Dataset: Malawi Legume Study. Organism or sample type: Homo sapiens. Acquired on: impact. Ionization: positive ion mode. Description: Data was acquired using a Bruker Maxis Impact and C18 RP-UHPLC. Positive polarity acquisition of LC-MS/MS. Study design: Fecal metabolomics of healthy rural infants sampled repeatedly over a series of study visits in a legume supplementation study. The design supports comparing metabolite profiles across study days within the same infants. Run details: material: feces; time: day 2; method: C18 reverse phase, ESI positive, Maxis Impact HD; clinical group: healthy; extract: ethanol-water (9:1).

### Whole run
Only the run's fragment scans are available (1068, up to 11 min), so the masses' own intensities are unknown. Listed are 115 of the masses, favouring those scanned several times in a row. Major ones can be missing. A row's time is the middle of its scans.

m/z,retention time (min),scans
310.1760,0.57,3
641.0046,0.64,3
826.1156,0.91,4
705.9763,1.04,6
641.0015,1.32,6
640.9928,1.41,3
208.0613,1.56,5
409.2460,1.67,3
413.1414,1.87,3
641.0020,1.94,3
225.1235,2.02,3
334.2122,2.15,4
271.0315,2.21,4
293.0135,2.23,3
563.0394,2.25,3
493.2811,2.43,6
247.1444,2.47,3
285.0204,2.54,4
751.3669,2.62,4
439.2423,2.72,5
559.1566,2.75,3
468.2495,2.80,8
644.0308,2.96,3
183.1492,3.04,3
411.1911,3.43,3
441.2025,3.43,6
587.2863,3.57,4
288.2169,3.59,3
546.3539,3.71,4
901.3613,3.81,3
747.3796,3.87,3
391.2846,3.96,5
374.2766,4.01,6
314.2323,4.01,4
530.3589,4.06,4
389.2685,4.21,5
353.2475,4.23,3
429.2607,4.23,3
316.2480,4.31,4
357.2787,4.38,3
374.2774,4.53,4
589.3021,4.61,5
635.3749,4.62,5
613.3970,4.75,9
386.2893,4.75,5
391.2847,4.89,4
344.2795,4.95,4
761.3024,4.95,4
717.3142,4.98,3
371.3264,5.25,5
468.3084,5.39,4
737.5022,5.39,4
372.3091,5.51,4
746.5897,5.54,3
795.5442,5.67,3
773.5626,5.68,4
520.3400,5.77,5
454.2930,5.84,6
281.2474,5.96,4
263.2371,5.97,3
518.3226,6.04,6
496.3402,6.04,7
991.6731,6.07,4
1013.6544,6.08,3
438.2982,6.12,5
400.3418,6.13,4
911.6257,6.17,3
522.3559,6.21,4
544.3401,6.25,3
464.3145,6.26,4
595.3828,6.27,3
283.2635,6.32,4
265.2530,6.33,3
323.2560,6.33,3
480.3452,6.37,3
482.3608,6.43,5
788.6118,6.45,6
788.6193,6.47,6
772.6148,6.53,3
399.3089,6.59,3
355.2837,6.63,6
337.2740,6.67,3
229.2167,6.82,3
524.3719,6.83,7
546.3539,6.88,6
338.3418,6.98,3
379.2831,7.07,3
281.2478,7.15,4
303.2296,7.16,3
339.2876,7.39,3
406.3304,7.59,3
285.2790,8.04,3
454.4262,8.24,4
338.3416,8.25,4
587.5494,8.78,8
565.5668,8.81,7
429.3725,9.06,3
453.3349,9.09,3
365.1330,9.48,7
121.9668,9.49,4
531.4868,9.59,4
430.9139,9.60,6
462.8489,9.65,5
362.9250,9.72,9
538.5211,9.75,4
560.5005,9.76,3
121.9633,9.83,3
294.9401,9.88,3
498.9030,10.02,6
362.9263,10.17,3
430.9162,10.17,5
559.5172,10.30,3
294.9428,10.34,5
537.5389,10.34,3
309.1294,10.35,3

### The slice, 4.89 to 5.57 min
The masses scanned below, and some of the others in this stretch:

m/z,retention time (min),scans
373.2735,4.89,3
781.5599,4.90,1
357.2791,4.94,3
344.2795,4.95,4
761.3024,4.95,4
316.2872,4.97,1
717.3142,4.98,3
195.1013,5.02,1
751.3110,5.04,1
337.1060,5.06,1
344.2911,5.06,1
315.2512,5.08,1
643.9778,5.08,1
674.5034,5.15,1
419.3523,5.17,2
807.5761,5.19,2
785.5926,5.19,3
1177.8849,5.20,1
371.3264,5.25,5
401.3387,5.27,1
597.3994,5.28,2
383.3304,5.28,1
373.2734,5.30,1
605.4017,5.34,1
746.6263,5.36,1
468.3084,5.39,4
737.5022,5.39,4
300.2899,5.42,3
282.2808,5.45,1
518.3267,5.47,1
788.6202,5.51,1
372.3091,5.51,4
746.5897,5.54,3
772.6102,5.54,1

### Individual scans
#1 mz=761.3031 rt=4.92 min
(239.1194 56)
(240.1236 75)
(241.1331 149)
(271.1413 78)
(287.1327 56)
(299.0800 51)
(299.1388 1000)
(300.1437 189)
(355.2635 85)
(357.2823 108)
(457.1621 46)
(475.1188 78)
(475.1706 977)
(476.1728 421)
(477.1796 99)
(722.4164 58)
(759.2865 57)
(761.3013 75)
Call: Likely formula C39H44N4O12 ([M+H]+, ion C39H45N4O12+). (p = 0.84). Likely class: Tetrapyrroles and derivatives.
Ranked candidates for C39H44N4O12 [M+H]+:
  0.22 Bilirubin glucuronide, C=CC1=C(C)C(=Cc2[nH]c(Cc3[nH]c(C=C4NC(=O)C(C)=C4C=C)c(C)c3CCC(=O)O)c(CCC(=O)OC3OC(C(=O)O)C(O)C(O)C3O)c2C)NC1=O
  0.13 mono(glucosyluronic acid)bilirubin, C=CC1=C(C)C(=Cc2[nH]c(Cc3[nH]c(C=C4NC(=O)C(C)=C4C=C)c(C)c3CCC(=O)OC3OC(C(=O)O)C(O)C(O)C3O)c(CCC(=O)O)c2C)NC1=O
  0.12 C=CC1=C(C)C(=Cc2[nH]c(Cc3[nH]c(C=C4NC(=O)C(C)=C4C=C)c(C)c3CCC(=O)O)c(CCC(=O)OC3C(O)OC(C(=O)O)C(O)C3O)c2C)NC1=O
  0.04 C=CC1=C(C)C(=Cc2[nH]c(Cc3[nH]c(C=C4NC(=O)C(C)=C4C=C)c(C)c3CCC(=O)OC3C(O)C(O)OC(C(=O)O)C3O)c(CCC(=O)O)c2C)NC1=O
  0.03 C=CC1=C(C)C(=Cc2[nH]c(Cc3[nH]c(C=C4NC(=O)C(C)=C4C=C)c(C)c3CCC(=O)O)c(CCC(=O)OC3C(O)C(O)OC(C(=O)O)C3O)c2C)NC1=O
  0.46 something else
Annotated peaks:
  239.1194 C15H15N2O+
  240.1236 C12H18NO4+
  241.1331 C15H17N2O+
  271.1413 C11H19N4O4+
  299.1388 C17H19N2O3+
  355.2635 C24H35O2+
  457.1621 C23H25N2O8+
  761.3013 C39H45N4O12+ precursor

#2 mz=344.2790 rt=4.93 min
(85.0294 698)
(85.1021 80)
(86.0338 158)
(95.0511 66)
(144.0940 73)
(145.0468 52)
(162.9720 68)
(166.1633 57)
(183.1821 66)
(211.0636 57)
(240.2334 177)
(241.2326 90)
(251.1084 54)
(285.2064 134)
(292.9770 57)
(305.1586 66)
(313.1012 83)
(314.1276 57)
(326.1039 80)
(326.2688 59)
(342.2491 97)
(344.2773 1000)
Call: Precursor loses C3H9N to 285.2064. Candidate ion formulas, none certain: C19H38NO4+, score 0.88. Top candidate: [M+H]+ of C19H37NO4. Under C19H38NO4+: fragment formulas: 326.2688 C19H36NO3+, 285.2064 C16H29O4+, 240.2334 C15H30NO+, 85.1021 C6H13+, 85.0294 C4H5O2+.

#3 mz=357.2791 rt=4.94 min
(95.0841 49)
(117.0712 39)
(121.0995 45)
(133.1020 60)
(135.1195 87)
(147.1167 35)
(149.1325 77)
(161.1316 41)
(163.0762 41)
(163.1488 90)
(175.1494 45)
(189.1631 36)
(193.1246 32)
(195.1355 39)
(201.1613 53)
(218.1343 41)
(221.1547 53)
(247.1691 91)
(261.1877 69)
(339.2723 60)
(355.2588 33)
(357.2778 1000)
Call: Composition C24H37O2+; not identified further.

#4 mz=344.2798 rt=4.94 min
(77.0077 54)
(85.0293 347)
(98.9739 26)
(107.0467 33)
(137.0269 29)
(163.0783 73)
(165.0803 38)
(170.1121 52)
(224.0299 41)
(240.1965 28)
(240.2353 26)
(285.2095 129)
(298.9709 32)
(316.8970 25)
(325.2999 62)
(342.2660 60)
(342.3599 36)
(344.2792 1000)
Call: Tentative composition C19H38NO4+.

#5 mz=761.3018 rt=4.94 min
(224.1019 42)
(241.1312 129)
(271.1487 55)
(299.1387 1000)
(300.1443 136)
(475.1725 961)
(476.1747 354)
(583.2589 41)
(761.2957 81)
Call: Tentatively Bilirubin glucuronide, C=CC1=C(C)C(=Cc2[nH]c(Cc3[nH]c(C=C4NC(=O)C(C)=C4C=C)c(C)c3CCC(=O)O)c(CCC(=O)OC3OC(C(=O)O)C(O)C(O)C3O)c2C)NC1=O or a related isomer (C39H44N4O12, [M+H]+). (p = 0.52). Likely class: Tetrapyrroles and derivatives.
Ranked candidates for C39H44N4O12 [M+H]+:
  0.23 Bilirubin glucuronide, C=CC1=C(C)C(=Cc2[nH]c(Cc3[nH]c(C=C4NC(=O)C(C)=C4C=C)c(C)c3CCC(=O)O)c(CCC(=O)OC3OC(C(=O)O)C(O)C(O)C3O)c2C)NC1=O
  0.21 mono(glucosyluronic acid)bilirubin, C=CC1=C(C)C(=Cc2[nH]c(Cc3[nH]c(C=C4NC(=O)C(C)=C4C=C)c(C)c3CCC(=O)OC3OC(C(=O)O)C(O)C(O)C3O)c(CCC(=O)O)c2C)NC1=O
  0.03 C=CC1=C(C)C(=Cc2[nH]c(Cc3[nH]c(C=C4NC(=O)C(C)=C4C=C)c(C)c3CCC(=O)O)c(CCC(=O)OC3C(O)C(O)OC(C(=O)O)C3O)c2C)NC1=O
  0.03 C=CC1=C(C)C(=Cc2[nH]c(Cc3[nH]c(C=C4NC(=O)C(C)=C4C=C)c(C)c3CCC(=O)O)c(CCC(=O)OC3C(O)OC(C(=O)O)C(O)C3O)c2C)NC1=O
  0.50 something else
Annotated peaks:
  224.1019 C10H14N3O3+
  299.1387 C17H19N2O3+
  475.1725 C23H27N2O9+
  761.2957 C39H45N4O12+ precursor

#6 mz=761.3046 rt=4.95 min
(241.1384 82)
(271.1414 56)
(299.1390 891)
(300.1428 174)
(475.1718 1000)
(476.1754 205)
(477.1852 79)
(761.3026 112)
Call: Tentatively Bilirubin glucuronide, C=CC1=C(C)C(=Cc2[nH]c(Cc3[nH]c(C=C4NC(=O)C(C)=C4C=C)c(C)c3CCC(=O)O)c(CCC(=O)OC3OC(C(=O)O)C(O)C(O)C3O)c2C)NC1=O or a related isomer (C39H44N4O12, [M+H]+). (p = 0.52). Likely class: Tetrapyrroles and derivatives.
Ranked candidates for C39H44N4O12 [M+H]+:
  0.23 Bilirubin glucuronide, C=CC1=C(C)C(=Cc2[nH]c(Cc3[nH]c(C=C4NC(=O)C(C)=C4C=C)c(C)c3CCC(=O)O)c(CCC(=O)OC3OC(C(=O)O)C(O)C(O)C3O)c2C)NC1=O
  0.21 mono(glucosyluronic acid)bilirubin, C=CC1=C(C)C(=Cc2[nH]c(Cc3[nH]c(C=C4NC(=O)C(C)=C4C=C)c(C)c3CCC(=O)OC3OC(C(=O)O)C(O)C(O)C3O)c(CCC(=O)O)c2C)NC1=O
  0.03 C=CC1=C(C)C(=Cc2[nH]c(Cc3[nH]c(C=C4NC(=O)C(C)=C4C=C)c(C)c3CCC(=O)O)c(CCC(=O)OC3C(O)C(O)OC(C(=O)O)C3O)c2C)NC1=O
  0.03 C=CC1=C(C)C(=Cc2[nH]c(Cc3[nH]c(C=C4NC(=O)C(C)=C4C=C)c(C)c3CCC(=O)O)c(CCC(=O)OC3C(O)OC(C(=O)O)C(O)C3O)c2C)NC1=O
  0.50 something else
Annotated peaks:
  241.1384 C8H21N2O6+
  271.1414 C11H19N4O4+
  299.1390 C17H19N2O3+
  475.1718 C23H27N2O9+
  761.3026 C39H45N4O12+ precursor

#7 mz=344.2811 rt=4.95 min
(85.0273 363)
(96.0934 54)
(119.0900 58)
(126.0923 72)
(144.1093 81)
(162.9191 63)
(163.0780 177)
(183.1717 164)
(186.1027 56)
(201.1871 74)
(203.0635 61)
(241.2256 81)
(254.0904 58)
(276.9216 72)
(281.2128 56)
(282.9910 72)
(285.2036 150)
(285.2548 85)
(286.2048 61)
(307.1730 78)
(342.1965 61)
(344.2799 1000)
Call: Composition C19H38NO4+; not identified further. A better scan would help confirm this.

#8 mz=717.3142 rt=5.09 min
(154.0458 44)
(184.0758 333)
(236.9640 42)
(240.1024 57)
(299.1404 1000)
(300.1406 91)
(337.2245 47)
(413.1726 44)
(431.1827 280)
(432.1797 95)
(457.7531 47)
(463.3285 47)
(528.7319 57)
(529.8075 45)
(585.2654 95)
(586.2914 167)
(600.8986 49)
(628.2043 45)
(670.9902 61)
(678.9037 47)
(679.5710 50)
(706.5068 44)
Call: Candidate ion formulas, none certain: C39H49N4O5S2+, score 0.21.

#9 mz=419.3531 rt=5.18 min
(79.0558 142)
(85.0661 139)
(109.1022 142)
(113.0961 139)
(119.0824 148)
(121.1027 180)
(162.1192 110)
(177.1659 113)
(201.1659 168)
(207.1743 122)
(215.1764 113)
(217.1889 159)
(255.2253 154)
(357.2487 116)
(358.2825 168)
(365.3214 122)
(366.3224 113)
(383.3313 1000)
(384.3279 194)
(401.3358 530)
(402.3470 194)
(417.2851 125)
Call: Tentative composition C27H47O3+. Some main peaks are unassigned, so the spectrum may be mixed.

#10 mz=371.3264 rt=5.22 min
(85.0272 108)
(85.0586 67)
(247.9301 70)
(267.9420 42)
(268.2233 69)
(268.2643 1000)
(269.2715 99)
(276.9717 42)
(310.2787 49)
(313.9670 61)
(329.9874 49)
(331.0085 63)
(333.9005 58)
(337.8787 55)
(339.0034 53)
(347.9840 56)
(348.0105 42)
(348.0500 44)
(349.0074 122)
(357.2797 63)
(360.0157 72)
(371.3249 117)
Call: Tentative composition C21H43N2O3+. (p = 0.55).
Annotated peaks:
  268.2643 C17H34NO+
  371.3249 C21H43N2O3+ precursor

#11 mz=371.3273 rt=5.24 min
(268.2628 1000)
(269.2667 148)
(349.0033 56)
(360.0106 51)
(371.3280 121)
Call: Tentative composition C21H43N2O3+. (p = 0.78).
Annotated peaks:
  268.2628 C17H34NO+
  371.3280 C21H43N2O3+ precursor

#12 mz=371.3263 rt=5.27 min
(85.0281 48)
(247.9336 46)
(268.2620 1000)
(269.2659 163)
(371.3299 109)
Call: Tentative composition C21H43N2O3+. A better scan would help confirm this.

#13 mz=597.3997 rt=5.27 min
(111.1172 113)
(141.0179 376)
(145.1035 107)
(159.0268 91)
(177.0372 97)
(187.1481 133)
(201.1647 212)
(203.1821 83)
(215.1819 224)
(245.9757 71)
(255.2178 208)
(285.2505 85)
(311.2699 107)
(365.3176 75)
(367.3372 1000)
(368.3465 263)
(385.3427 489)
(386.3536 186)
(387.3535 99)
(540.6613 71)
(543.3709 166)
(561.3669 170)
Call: Tentative composition C33H57O9+. (p = 0.89). Likely class: Steroids and steroid derivatives.
Annotated peaks:
  111.1172 C8H15+
  141.0179 C6H5O4+
  187.1481 C14H19+
  201.1647 C15H21+
  367.3372 C27H43+
  368.3465 C27H44+•
  386.3536 C27H46O+•
  543.3709 C33H51O6+ (3 H2O lost)

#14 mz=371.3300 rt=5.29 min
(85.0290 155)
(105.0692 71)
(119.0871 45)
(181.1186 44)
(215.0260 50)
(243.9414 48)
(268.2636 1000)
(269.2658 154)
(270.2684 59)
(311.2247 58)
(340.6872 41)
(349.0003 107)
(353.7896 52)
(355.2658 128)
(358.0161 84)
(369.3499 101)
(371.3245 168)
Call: Fragments with one fitting formula: 105.0692 C8H9+, 85.0290 C4H5O2+.

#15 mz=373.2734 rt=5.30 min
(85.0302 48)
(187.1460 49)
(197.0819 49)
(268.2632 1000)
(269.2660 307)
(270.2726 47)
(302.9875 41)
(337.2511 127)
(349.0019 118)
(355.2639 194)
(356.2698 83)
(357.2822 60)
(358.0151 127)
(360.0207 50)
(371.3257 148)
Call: Tentative composition C24H37O3+. Some main peaks are unassigned, so the spectrum may be mixed.

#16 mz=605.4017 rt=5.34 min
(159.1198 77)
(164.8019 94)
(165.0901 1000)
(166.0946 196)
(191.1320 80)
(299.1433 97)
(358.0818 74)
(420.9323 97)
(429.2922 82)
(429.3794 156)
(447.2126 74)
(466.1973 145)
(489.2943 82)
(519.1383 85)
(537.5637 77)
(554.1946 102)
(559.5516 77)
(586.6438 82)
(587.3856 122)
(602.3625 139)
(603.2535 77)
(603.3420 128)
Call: Tentative composition C35H57O8+. A better scan would help confirm this.

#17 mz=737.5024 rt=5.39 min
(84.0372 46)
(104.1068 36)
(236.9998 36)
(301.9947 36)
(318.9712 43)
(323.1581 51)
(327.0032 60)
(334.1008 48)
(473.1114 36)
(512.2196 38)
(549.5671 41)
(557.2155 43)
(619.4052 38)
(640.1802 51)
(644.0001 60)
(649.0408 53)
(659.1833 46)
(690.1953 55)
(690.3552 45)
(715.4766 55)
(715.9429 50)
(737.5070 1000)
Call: Tentative composition C36H74NaO13+. Another ion of the same compound would help confirm this.

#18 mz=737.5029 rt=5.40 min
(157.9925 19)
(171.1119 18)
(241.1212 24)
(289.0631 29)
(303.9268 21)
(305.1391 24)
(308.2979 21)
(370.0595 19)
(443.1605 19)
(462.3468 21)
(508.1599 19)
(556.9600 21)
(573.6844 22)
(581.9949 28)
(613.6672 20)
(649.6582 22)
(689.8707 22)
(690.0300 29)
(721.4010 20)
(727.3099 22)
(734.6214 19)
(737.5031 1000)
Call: Tentative composition C36H74NaO13+. Another ion of the same compound would help confirm this.

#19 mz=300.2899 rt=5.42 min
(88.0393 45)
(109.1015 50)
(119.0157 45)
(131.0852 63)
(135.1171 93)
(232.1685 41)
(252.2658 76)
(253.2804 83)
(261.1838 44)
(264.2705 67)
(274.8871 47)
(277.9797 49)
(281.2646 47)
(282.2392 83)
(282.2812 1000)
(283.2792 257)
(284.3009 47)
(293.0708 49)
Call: Likely formula C18H37NO2 ([M+H]+, ion C18H38NO2+). (p = 0.90).
Annotated peaks:
  88.0393 C3H6NO2+
  109.1015 C8H13+
  135.1171 C10H15+
  264.2705 C18H34N+ (2 H2O lost)
  282.2812 C18H36NO+ (H2O lost)

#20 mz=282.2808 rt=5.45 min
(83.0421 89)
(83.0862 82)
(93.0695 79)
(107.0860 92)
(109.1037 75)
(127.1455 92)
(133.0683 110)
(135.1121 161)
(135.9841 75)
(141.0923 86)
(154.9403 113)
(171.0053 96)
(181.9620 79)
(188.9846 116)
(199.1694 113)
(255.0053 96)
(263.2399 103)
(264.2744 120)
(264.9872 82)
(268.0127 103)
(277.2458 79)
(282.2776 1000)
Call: Tentative composition C18H36NO+. A better scan would help confirm this.

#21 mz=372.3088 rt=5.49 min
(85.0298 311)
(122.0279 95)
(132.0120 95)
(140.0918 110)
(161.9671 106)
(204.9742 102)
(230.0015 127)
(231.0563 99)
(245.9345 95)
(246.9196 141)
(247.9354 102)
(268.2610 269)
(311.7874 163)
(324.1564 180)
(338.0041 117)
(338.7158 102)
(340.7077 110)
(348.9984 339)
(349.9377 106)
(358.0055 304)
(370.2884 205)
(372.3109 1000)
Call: Composition C21H42NO4+; not identified further. A better scan would help confirm this. Some main peaks are unassigned, so the spectrum may be mixed.

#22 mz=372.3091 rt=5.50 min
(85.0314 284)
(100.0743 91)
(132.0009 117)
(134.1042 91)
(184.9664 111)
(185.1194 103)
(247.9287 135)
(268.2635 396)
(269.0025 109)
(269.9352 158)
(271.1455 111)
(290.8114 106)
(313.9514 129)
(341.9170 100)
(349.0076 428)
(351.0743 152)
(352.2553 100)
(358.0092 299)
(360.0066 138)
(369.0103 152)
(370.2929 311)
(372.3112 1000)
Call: Composition C21H42NO4+; not identified further. A better scan would help confirm this.

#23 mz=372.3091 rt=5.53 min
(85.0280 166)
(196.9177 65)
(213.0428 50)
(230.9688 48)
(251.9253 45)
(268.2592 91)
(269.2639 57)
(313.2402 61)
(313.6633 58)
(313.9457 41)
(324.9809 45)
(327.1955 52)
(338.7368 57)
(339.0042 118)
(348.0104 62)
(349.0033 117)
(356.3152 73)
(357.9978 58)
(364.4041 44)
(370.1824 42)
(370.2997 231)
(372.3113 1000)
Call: Composition C21H42NO4+; not identified further. A better scan would help confirm this.

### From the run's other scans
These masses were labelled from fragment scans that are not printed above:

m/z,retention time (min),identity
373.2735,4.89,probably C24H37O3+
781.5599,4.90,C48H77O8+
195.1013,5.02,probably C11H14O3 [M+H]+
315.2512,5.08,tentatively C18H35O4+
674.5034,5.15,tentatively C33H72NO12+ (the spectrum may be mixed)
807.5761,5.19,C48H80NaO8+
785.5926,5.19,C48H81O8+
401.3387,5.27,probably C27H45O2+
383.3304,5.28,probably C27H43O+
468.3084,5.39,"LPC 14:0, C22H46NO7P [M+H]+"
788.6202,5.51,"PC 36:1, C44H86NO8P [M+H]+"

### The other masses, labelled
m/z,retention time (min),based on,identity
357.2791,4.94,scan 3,probably C24H37O2+
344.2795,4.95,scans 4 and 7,tentatively C19H38NO4+
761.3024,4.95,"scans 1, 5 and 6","tentatively Bilirubin glucuronide or an isomer, C39H44N4O12 [M+H]+"
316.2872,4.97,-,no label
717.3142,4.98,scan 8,no label
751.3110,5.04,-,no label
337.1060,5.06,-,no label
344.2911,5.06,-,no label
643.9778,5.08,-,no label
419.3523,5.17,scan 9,tentatively C27H47O3+ (the spectrum may be mixed)
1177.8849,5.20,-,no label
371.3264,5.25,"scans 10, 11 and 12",tentatively C21H43N2O3+
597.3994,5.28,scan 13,tentatively C33H57O9+
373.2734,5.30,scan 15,tentatively C24H37O3+ (the spectrum may be mixed)
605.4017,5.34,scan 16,tentatively C35H57O8+
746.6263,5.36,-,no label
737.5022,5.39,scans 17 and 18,tentatively C36H74NaO13+
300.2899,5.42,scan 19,probably C18H37NO2 [M+H]+
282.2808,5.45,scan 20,tentatively C18H36NO+
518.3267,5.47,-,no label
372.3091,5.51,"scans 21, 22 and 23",probably C21H42NO4+ (the spectrum may be mixed)
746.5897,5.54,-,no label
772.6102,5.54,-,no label